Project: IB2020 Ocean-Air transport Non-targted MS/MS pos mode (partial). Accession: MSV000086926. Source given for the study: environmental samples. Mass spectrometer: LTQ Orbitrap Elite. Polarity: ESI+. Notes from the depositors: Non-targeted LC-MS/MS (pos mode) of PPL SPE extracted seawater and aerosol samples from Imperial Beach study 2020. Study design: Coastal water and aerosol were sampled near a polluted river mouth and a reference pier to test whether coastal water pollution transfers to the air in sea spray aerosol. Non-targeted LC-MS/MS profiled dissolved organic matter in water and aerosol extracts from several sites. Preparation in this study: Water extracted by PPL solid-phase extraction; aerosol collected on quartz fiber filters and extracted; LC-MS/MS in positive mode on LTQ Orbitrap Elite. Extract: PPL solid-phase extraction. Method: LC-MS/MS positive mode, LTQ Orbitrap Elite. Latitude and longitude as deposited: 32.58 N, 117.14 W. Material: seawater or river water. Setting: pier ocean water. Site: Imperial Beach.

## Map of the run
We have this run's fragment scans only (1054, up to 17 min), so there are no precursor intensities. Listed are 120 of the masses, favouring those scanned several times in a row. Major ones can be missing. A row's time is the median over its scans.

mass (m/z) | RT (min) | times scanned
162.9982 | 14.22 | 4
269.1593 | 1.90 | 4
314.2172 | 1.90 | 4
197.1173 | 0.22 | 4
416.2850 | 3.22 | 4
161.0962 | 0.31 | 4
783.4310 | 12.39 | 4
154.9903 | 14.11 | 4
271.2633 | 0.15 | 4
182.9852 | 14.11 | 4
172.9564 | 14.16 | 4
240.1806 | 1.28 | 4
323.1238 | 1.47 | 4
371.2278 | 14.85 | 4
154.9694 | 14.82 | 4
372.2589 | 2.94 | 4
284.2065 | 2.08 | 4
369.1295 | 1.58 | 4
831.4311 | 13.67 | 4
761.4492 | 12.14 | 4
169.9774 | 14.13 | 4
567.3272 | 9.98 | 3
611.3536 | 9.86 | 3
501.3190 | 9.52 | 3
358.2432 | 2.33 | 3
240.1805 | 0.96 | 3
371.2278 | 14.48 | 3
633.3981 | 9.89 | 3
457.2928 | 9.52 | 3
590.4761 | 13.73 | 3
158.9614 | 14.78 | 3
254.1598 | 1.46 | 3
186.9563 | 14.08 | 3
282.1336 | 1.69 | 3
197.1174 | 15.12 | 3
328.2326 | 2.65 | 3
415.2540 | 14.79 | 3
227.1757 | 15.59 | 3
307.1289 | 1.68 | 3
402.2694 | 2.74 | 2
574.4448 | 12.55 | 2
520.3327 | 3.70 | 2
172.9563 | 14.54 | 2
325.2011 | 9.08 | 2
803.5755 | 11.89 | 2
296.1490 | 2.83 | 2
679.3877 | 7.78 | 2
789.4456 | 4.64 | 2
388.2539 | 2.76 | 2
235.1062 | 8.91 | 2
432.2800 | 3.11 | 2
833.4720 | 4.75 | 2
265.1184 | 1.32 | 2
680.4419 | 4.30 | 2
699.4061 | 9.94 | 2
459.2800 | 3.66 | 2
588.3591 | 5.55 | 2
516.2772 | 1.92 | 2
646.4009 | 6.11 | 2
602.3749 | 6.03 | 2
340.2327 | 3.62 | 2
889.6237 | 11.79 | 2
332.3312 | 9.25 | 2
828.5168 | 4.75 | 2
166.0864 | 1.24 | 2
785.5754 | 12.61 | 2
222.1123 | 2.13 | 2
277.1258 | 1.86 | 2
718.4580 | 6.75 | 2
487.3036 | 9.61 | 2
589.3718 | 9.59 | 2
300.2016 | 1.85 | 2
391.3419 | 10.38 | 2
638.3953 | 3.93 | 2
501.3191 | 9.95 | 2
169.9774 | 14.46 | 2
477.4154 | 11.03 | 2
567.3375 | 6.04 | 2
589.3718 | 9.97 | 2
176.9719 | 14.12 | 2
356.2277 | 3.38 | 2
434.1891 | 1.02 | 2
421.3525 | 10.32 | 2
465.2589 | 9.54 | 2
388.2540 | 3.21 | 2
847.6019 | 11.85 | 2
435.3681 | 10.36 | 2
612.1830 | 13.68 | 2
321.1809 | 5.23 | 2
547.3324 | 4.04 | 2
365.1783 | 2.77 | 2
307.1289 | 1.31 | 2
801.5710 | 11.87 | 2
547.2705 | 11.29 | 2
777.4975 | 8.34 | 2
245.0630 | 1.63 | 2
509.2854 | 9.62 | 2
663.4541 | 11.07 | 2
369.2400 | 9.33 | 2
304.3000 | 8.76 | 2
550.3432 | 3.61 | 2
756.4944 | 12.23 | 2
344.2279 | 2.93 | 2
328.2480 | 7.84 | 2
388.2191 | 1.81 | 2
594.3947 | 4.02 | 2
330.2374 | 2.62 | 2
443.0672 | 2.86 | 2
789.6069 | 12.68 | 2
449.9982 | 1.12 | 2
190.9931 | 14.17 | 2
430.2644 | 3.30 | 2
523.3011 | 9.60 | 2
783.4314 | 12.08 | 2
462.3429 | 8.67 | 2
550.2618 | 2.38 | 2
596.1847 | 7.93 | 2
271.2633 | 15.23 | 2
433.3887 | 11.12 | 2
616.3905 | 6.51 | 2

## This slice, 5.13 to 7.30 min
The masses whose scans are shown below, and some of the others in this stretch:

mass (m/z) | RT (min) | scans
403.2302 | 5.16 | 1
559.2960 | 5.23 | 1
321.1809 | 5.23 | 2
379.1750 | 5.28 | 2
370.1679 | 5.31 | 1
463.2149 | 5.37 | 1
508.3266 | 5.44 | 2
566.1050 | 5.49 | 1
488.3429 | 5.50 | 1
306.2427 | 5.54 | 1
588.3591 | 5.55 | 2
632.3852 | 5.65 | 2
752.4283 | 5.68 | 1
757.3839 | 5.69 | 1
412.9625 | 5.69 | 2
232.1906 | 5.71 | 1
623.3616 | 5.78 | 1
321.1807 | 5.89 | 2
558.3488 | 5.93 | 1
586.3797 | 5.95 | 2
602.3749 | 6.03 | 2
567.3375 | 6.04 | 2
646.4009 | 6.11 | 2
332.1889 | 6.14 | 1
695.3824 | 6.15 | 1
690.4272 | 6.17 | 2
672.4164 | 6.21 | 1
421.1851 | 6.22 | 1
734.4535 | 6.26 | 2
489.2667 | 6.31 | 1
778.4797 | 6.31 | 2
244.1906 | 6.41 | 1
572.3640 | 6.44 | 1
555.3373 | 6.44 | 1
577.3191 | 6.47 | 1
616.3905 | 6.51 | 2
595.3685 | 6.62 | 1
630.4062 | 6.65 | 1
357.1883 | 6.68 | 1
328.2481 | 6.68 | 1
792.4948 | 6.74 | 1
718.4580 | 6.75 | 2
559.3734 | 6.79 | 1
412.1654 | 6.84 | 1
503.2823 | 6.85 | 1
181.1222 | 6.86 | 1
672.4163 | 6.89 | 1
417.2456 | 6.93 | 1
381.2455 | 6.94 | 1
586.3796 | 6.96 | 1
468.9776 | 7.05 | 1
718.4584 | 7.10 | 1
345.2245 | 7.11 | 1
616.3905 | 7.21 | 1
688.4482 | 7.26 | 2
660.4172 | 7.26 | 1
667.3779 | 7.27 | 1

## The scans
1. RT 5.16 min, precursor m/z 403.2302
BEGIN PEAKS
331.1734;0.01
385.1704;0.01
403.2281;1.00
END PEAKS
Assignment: Tentative composition C18H36NaO8+.

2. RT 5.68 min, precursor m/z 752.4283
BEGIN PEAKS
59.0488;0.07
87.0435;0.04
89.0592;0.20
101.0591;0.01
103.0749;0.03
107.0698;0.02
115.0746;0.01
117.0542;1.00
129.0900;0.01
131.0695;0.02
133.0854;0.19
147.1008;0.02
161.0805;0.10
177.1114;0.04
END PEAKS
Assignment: [M+NH4]+ of C32H62O18; best candidate, uncertain: COC(=O)COCCOCCOCCOCCOCCOCCOCCOCCOCCOCCOCCOCCOCCOCC(=O)OC. Confidence 0.62.
Peak assignments:
- 59.0488 = C3H7O+
- 87.0435 = C4H7O2+
- 89.0592 = C4H9O2+
- 117.0542 = C5H9O3+
- 161.0805 = C7H13O4+
Candidates for C32H62O18 [M+NH4]+, with the chance of each:
- 0.62 COC(=O)COCCOCCOCCOCCOCCOCCOCCOCCOCCOCCOCCOCCOCCOCC(=O)OC
- 0.11 O=C(O)CCOCCOCCOCCOCCOCCOCCOCCOCCOCCOCCOCCOCCOCCOCCC(=O)O
- 0.27 not listed

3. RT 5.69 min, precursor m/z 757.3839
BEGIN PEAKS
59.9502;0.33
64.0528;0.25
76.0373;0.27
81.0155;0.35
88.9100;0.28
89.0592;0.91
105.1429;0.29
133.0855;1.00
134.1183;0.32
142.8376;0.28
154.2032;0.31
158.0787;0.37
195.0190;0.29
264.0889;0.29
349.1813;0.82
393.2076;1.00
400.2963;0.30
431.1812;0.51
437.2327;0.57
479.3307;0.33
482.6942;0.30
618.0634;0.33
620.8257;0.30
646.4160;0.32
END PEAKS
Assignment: Comes out with scan 2, and together they fit one molecule, C32H62O18, as [M+NH4]+ there and [M+Na]+ here. That would make the ion C32H62NaO18+.

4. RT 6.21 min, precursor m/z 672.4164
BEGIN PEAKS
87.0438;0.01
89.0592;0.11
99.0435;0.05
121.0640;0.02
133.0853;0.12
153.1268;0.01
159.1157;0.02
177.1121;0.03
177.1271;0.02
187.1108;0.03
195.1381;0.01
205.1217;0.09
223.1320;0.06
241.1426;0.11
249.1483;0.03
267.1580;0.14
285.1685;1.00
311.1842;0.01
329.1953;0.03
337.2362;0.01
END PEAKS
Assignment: Tentative composition C29H63NNaO14+. This ion alone may not settle the call. Confidence 0.59.
Peak assignments:
- 89.0592 = C4H9O2+
- 99.0435 = C5H7O2+
- 205.1217 = C13H17O2+
- 223.1320 = C13H19O3+
- 241.1426 = C13H21O4+
- 267.1580 = C15H23O4+
- 285.1685 = C15H25O5+

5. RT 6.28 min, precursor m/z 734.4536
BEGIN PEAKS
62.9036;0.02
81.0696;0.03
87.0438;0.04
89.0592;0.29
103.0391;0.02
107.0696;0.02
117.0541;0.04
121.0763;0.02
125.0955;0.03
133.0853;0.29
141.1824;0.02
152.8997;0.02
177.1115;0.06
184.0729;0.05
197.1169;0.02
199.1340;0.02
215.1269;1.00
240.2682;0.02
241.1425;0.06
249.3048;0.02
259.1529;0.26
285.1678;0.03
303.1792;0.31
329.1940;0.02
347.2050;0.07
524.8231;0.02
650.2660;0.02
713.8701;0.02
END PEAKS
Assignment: Ion C33H68NO16+, likely [M+NH4]+ of C33H64O16; structure open. Confidence 0.86.
Peak assignments:
- 89.0592 = C4H9O2+
- 117.0541 = C5H9O3+
- 177.1115 = C8H17O4+
- 215.1269 = C11H19O4+
- 241.1425 = C13H21O4+
- 259.1529 = C13H23O5+
- 303.1792 = C15H27O6+
- 347.2050 = C17H31O7+

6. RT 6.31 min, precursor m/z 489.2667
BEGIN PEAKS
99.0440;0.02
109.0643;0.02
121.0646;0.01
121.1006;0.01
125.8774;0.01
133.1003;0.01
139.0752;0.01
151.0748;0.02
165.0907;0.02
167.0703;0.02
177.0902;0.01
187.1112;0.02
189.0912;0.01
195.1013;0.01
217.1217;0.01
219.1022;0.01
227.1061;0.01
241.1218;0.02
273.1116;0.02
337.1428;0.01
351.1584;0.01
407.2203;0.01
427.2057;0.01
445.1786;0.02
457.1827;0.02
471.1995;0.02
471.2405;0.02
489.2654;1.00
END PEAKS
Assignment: Ion C22H42NaO10+, likely [M+Na]+ of C22H42O10; structure open. This ion alone may not settle the call. Confidence 0.83.
Peak assignments:
- 99.0440 = C5H7O2+
- 109.0643 = C7H9O+
- 121.0646 = C8H9O+
- 121.1006 = C9H13+
- 139.0752 = C8H11O2+
- 151.0748 = C9H11O2+
- 165.0907 = C10H13O2+
- 167.0703 = C9H11O3+
- 177.0902 = C11H13O2+
- 187.1112 = C13H15O+
- 189.0912 = C12H13O2+
- 195.1013 = C11H15O3+
- 217.1217 = C14H17O2+
- 227.1061 = C15H15O2+
- 241.1218 = C16H17O2+
- 489.2654 = precursor

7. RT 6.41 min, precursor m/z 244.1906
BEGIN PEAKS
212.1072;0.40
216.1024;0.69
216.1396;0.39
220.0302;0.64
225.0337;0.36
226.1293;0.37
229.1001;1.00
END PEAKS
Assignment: Tentative composition C13H26NO3+. This scan alone may not settle the call.

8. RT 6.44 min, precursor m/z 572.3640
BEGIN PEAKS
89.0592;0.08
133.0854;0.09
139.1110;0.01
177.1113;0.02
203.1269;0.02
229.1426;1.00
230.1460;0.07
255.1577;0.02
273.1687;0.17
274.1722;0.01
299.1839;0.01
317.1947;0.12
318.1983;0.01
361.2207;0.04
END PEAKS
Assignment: [M+NH4]+ of C26H50O12; best candidate, uncertain: O=C(CCCCCCCCC(=O)OCCOCCOCCOCCO)OCCOCCOCCOCCO. Confidence 0.67.
Peak assignments:
- 89.0592 = C4H9O2+
- 229.1426 = C12H21O4+
- 273.1687 = C14H25O5+
Candidates for C26H50O12 [M+NH4]+, with the chance of each:
- 0.67 O=C(CCCCCCCCC(=O)OCCOCCOCCOCCO)OCCOCCOCCOCCO
- 0.33 not listed

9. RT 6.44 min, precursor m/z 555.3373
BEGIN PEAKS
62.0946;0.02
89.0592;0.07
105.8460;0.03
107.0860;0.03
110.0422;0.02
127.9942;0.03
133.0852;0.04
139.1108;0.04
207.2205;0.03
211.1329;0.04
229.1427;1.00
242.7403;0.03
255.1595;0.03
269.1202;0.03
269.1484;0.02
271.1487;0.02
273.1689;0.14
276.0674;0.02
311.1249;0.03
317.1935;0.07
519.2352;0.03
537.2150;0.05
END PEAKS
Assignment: Appears at about the same time as scan 8, and the two masses fit one molecule, C26H50O12, as [M+NH4]+ there and [M+H]+ here. [M+H]+ of C26H50O12; a weak lead is O=C(CCCCCCCCC(=O)OCCOCCOCCOCCO)OCCOCCOCCOCCO or something close to it. Confidence 0.52.
Peak assignments:
- 89.0592 = C4H9O2+
- 211.1329 = C12H19O3+
- 229.1427 = C12H21O4+
- 273.1689 = C14H25O5+
Candidates for C26H50O12 [M+H]+, with the chance of each:
- 0.41 O=C(CCCCCCCCC(=O)OCCOCCOCCOCCO)OCCOCCOCCOCCO
- 0.08 O=C(O)CCCCCCCCC(=O)OCCOCCOCCOCCOCCOCCOCCOCCO (in silico)
- 0.51 not listed

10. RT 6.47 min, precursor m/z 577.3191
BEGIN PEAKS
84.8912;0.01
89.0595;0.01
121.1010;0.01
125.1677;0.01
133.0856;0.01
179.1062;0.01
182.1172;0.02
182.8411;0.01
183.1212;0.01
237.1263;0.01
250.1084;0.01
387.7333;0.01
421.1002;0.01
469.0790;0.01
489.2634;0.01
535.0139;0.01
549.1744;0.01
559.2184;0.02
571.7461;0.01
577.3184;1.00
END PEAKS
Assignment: Elutes with scan 8, and the two masses fit one molecule, C26H50O12, as [M+NH4]+ there and [M+Na]+ here. The ion is then C26H50NaO12+.

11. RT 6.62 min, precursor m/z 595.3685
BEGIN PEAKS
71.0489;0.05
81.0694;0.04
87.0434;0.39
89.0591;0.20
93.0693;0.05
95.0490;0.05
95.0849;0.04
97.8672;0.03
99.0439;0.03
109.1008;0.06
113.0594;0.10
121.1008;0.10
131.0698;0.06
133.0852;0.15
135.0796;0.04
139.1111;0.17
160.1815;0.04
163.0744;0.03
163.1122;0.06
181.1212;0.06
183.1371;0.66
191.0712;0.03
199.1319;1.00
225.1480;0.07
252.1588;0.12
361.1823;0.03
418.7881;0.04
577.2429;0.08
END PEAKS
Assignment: Small ions: 139.1111 C9H15O+, 131.0698 C6H11O3+, 121.1008 C9H13+, 113.0594 C6H9O2+, 109.1008 C8H13+, 95.0490 C6H7O+, 93.0693 C7H9+, 89.0591 C4H9O2+, 87.0434 C4H7O2+, 71.0489 C4H7O+.

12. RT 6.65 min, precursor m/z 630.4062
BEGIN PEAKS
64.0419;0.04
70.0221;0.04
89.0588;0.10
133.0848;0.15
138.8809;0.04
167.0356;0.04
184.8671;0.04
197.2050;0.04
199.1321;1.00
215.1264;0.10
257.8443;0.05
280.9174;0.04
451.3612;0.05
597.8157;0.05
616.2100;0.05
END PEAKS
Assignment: Ion C29H60NO13+, likely [M+NH4]+ of C29H56O13; structure open. Confidence 0.83.
Peak assignments:
- 89.0588 = C4H9O2+
- 199.1321 = C11H19O3+
- 215.1264 = C11H19O4+
- 451.3612 = C24H51O7+

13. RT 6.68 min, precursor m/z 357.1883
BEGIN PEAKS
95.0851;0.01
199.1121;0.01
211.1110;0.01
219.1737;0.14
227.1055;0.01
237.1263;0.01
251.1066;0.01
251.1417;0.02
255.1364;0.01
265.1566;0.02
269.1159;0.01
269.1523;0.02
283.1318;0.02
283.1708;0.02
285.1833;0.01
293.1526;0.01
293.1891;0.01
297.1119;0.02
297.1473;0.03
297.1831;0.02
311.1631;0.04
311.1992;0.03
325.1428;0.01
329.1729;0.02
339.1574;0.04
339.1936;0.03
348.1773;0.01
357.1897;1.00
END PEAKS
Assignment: Likely metal adduct ion. Confidence 0.57.

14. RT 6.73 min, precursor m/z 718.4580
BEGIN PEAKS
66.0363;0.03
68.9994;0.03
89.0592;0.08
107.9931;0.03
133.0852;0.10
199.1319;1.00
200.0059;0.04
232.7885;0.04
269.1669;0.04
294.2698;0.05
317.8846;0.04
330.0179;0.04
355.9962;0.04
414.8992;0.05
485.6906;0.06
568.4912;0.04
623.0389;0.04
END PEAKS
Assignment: Small ions: 89.0592 C4H9O2+.

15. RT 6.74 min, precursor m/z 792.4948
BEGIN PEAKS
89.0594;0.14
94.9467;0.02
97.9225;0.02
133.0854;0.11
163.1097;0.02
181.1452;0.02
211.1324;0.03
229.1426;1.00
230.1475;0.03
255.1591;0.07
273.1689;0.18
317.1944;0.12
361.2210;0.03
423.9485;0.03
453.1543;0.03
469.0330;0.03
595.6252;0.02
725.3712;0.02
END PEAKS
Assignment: Ion C36H74NO17+, likely [M+NH4]+ of C36H70O17; structure open. Confidence 0.79.
Peak assignments:
- 89.0594 = C4H9O2+
- 229.1426 = C12H21O4+
- 273.1689 = C14H25O5+
- 317.1944 = C16H29O6+

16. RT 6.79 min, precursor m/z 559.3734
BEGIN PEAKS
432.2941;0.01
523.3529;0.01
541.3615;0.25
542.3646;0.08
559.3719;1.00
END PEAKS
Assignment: Tentative composition C32H51N2O6+. Confidence 0.57.
Peak assignments:
- 541.3615 = C32H49N2O5+
- 559.3719 = precursor
Candidates for C32H50N2O6 [M+H]+, with the chance of each:
- 0.12 CC1CC(C)CC(C)C(O)C(C#N)=CC=CCC(C2CCCC2C(=O)N2CCOCC2)OC(=O)CC(O)C(C)C1
- 0.04 CC1(C)CC(C(CC(=O)O)NC(=O)CON=C2C=C3CCC4C(CCC5(C)C4CCC5(C)O)C3(C)CC2)CCO1
- 0.84 not listed

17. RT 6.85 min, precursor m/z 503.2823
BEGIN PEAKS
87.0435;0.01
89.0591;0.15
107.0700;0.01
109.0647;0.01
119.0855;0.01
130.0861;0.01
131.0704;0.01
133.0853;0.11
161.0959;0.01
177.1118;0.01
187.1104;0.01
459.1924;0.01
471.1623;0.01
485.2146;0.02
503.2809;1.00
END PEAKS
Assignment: Ion C23H44NaO10+, likely [M+Na]+ of C23H44O10; structure open. This ion alone may not settle the call. Confidence 0.74.
Peak assignments:
- 87.0435 = C4H7O2+
- 89.0591 = C4H9O2+
- 107.0700 = C4H11O3+
- 109.0647 = C7H9O+
- 119.0855 = C9H11+
- 131.0704 = C6H11O3+
- 161.0959 = C11H13O+
- 177.1118 = C8H17O4+
- 187.1104 = C13H15O+
- 503.2809 = precursor

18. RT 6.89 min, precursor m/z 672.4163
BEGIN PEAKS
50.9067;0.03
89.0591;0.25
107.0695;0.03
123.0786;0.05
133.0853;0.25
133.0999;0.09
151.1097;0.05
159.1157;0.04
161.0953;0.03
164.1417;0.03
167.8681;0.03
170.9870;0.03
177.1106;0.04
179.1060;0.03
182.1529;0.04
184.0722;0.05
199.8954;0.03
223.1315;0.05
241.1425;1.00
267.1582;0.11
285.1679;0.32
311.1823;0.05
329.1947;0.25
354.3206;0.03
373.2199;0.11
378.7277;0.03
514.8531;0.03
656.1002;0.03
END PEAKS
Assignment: Tentative composition C31H62NO14+. Confidence 0.75.
Peak assignments:
- 89.0591 = C4H9O2+
- 159.1157 = C12H15+
- 223.1315 = C13H19O3+
- 241.1425 = C13H21O4+
- 267.1582 = C15H23O4+
- 285.1679 = C15H25O5+
- 329.1947 = C17H29O6+

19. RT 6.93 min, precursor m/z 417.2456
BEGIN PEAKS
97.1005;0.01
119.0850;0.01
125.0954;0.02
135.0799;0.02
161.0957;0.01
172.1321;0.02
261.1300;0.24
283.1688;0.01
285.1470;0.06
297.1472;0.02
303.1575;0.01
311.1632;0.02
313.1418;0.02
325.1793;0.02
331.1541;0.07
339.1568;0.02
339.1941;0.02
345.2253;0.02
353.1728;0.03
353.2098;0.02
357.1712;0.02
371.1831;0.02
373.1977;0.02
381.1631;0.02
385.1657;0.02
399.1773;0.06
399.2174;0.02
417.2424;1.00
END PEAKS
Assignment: Ion C19H38NaO8+, likely [M+Na]+ of C19H38O8; structure open. Confidence 0.82.
Peak assignments:
- 97.1005 = C7H13+
- 119.0850 = C9H11+
- 125.0954 = C8H13O+
- 135.0799 = C9H11O+
- 161.0957 = C11H13O+
- 261.1300 = C10H22NaO6+
- 345.2253 = C18H33O6+
- 417.2424 = precursor
Candidates for C19H38O8 [M+Na]+, with the chance of each:
- 0.15 CCCCCCOCCOCCOCCOCCOCCOCCC(=O)O
- 0.03 O=C(O)CCCCCCCCOCCOCCOCCOCCOCCO (in silico)
- 0.82 not listed

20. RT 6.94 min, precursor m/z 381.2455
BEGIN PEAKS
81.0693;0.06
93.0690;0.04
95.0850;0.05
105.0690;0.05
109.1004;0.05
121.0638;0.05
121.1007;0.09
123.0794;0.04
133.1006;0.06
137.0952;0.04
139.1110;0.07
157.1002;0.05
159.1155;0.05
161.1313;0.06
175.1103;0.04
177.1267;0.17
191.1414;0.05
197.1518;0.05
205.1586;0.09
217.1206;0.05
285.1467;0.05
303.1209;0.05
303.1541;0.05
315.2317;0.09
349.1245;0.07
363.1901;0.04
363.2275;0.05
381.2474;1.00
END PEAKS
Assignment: Small ions: 157.1002 C12H13+, 139.1110 C9H15O+, 137.0952 C9H13O+, 121.1007 C9H13+, 121.0638 C8H9O+, 109.1004 C8H13+, 105.0690 C8H9+, 95.0850 C7H11+, 93.0690 C7H9+, 81.0693 C6H9+. Formula candidates: C22H37O3S+ 0.26.

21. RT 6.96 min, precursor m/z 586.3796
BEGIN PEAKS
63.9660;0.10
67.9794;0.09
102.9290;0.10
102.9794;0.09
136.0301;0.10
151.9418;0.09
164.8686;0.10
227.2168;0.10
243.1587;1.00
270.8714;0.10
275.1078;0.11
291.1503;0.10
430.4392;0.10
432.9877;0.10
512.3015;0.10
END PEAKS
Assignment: Ion C27H56NO12+, likely [M+NH4]+ of C27H52O12; structure open. This scan alone may not settle the call. Confidence 0.89.
Peak assignments:
- 243.1587 = C13H23O4+
Candidates for C27H52O12 [M+NH4]+, with the chance of each:
- 0.13 O=C(CCCCCCCCCC(=O)OCCOCCOCCOCCO)OCCOCCOCCOCCO (in silico)
- 0.87 not listed

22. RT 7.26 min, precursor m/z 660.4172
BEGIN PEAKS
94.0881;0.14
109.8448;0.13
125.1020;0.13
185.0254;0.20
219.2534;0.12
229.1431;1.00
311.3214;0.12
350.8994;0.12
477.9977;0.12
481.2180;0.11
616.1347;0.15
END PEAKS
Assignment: The ion is C30H62NO14+. This scan alone may not settle the call. Confidence 0.94.
Peak assignments:
- 229.1431 = C12H21O4+

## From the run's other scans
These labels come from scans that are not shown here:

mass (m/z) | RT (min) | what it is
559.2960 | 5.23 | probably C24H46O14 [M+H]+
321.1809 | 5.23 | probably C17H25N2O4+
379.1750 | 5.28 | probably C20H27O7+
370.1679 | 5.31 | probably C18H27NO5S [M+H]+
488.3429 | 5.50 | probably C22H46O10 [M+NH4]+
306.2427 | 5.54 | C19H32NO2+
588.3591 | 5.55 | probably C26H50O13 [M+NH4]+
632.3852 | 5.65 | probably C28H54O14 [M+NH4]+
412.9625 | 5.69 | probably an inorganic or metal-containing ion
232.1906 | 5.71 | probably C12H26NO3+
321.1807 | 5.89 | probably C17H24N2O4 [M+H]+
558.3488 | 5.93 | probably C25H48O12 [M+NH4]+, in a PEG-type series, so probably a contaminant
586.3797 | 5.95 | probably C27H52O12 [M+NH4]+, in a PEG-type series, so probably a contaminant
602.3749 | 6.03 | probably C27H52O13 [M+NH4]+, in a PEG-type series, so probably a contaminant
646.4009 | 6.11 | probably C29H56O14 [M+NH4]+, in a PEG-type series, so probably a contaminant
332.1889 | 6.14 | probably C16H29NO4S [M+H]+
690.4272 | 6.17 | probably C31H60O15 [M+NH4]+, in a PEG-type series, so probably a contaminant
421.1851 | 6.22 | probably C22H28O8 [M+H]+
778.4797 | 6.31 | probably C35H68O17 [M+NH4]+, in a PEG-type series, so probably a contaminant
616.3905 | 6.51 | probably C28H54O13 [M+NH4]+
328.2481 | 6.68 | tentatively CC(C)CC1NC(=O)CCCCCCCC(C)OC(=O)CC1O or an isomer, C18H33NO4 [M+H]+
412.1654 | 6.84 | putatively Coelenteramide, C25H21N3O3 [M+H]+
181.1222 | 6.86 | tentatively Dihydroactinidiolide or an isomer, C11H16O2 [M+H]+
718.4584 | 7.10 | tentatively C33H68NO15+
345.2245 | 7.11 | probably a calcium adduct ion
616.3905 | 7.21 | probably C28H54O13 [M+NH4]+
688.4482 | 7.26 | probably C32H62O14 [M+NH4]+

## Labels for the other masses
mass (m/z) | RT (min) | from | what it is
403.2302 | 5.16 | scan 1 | tentatively C18H36NaO8+
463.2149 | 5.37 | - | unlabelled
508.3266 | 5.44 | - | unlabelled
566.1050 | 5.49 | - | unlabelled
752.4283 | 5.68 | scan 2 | tentatively COC(=O)COCCOCCOCCOCCOCCOCCOCCOCCOCCOCCOCCOCCOCCOCC(=O)OC, C32H62O18 [M+NH4]+, usually a lab contaminant
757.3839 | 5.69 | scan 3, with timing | probably [M+Na]+ of the molecule that gives 752.4283 (C32H62O18), usually a lab contaminant
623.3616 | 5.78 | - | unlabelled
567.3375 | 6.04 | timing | probably [M+H-H2O]+ of the molecule that gives 602.3749 (C27H52O13), in a PEG-type series, so probably a contaminant
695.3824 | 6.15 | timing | probably [M+Na]+ of the molecule that gives 690.4272 (C31H60O15), in a PEG-type series, so probably a contaminant
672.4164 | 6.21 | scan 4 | tentatively C29H63NNaO14+
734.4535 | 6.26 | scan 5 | probably C33H64O16 [M+NH4]+, in a PEG-type series, so probably a contaminant
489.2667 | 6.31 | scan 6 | probably C22H42O10 [M+Na]+
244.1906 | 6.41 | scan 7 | tentatively C13H26NO3+
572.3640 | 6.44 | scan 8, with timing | probably [M+NH4]+ of the molecule that gives 555.3373 (tentatively O=C(CCCCCCCCC(=O)OCCOCCOCCOCCO)OCCOCCOCCOCCO or an isomer), usually a lab contaminant
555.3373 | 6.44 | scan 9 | tentatively O=C(CCCCCCCCC(=O)OCCOCCOCCOCCO)OCCOCCOCCOCCO or an isomer, C26H50O12 [M+H]+, usually a lab contaminant
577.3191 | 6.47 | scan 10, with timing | probably [M+Na]+ of the molecule that gives 555.3373 (tentatively O=C(CCCCCCCCC(=O)OCCOCCOCCOCCO)OCCOCCOCCOCCO or an isomer), usually a lab contaminant
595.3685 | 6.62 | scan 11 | unlabelled
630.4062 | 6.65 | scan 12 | probably C29H56O13 [M+NH4]+, in a PEG-type series, so probably a contaminant
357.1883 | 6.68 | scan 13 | probably a metal adduct ion
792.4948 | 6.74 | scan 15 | probably C36H70O17 [M+NH4]+
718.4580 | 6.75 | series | probably an ethoxylated polymer, in a series with steps of C2H4O
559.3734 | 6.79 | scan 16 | tentatively C32H51N2O6+
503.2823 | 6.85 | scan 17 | probably C23H44O10 [M+Na]+
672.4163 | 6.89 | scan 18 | tentatively C31H62NO14+
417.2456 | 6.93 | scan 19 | probably C19H38O8 [M+Na]+
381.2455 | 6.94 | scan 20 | unlabelled
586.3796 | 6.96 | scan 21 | probably C27H52O12 [M+NH4]+, in a PEG-type series, so probably a contaminant
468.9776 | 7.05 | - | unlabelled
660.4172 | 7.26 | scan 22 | probably C30H62NO14+
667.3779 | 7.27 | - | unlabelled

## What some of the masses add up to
- At 5.68 min, 2 masses probably come from one molecule, tentatively COC(=O)COCCOCCOCCOCCOCCOCCOCCOCCOCCOCCOCCOCCOCCOCC(=O)OC (C32H62O18), usually a lab contaminant: 752.4283 [M+NH4]+ and 757.3839 [M+Na]+.
- At 6.03 min, 2 masses probably come from one molecule, C27H52O13, in a PEG-type series, so probably a contaminant: 602.3749 [M+NH4]+ and 567.3375 [M+H-H2O]+.
- At 6.17 min, 2 masses probably come from one molecule, C31H60O15, in a PEG-type series, so probably a contaminant: 690.4272 [M+NH4]+ and 695.3824 [M+Na]+.
- At 6.44 min, 3 masses probably come from one molecule, tentatively O=C(CCCCCCCCC(=O)OCCOCCOCCOCCO)OCCOCCOCCOCCO or an isomer (C26H50O12), usually a lab contaminant: 555.3373 [M+H]+, 577.3191 [M+Na]+ and 572.3640 [M+NH4]+.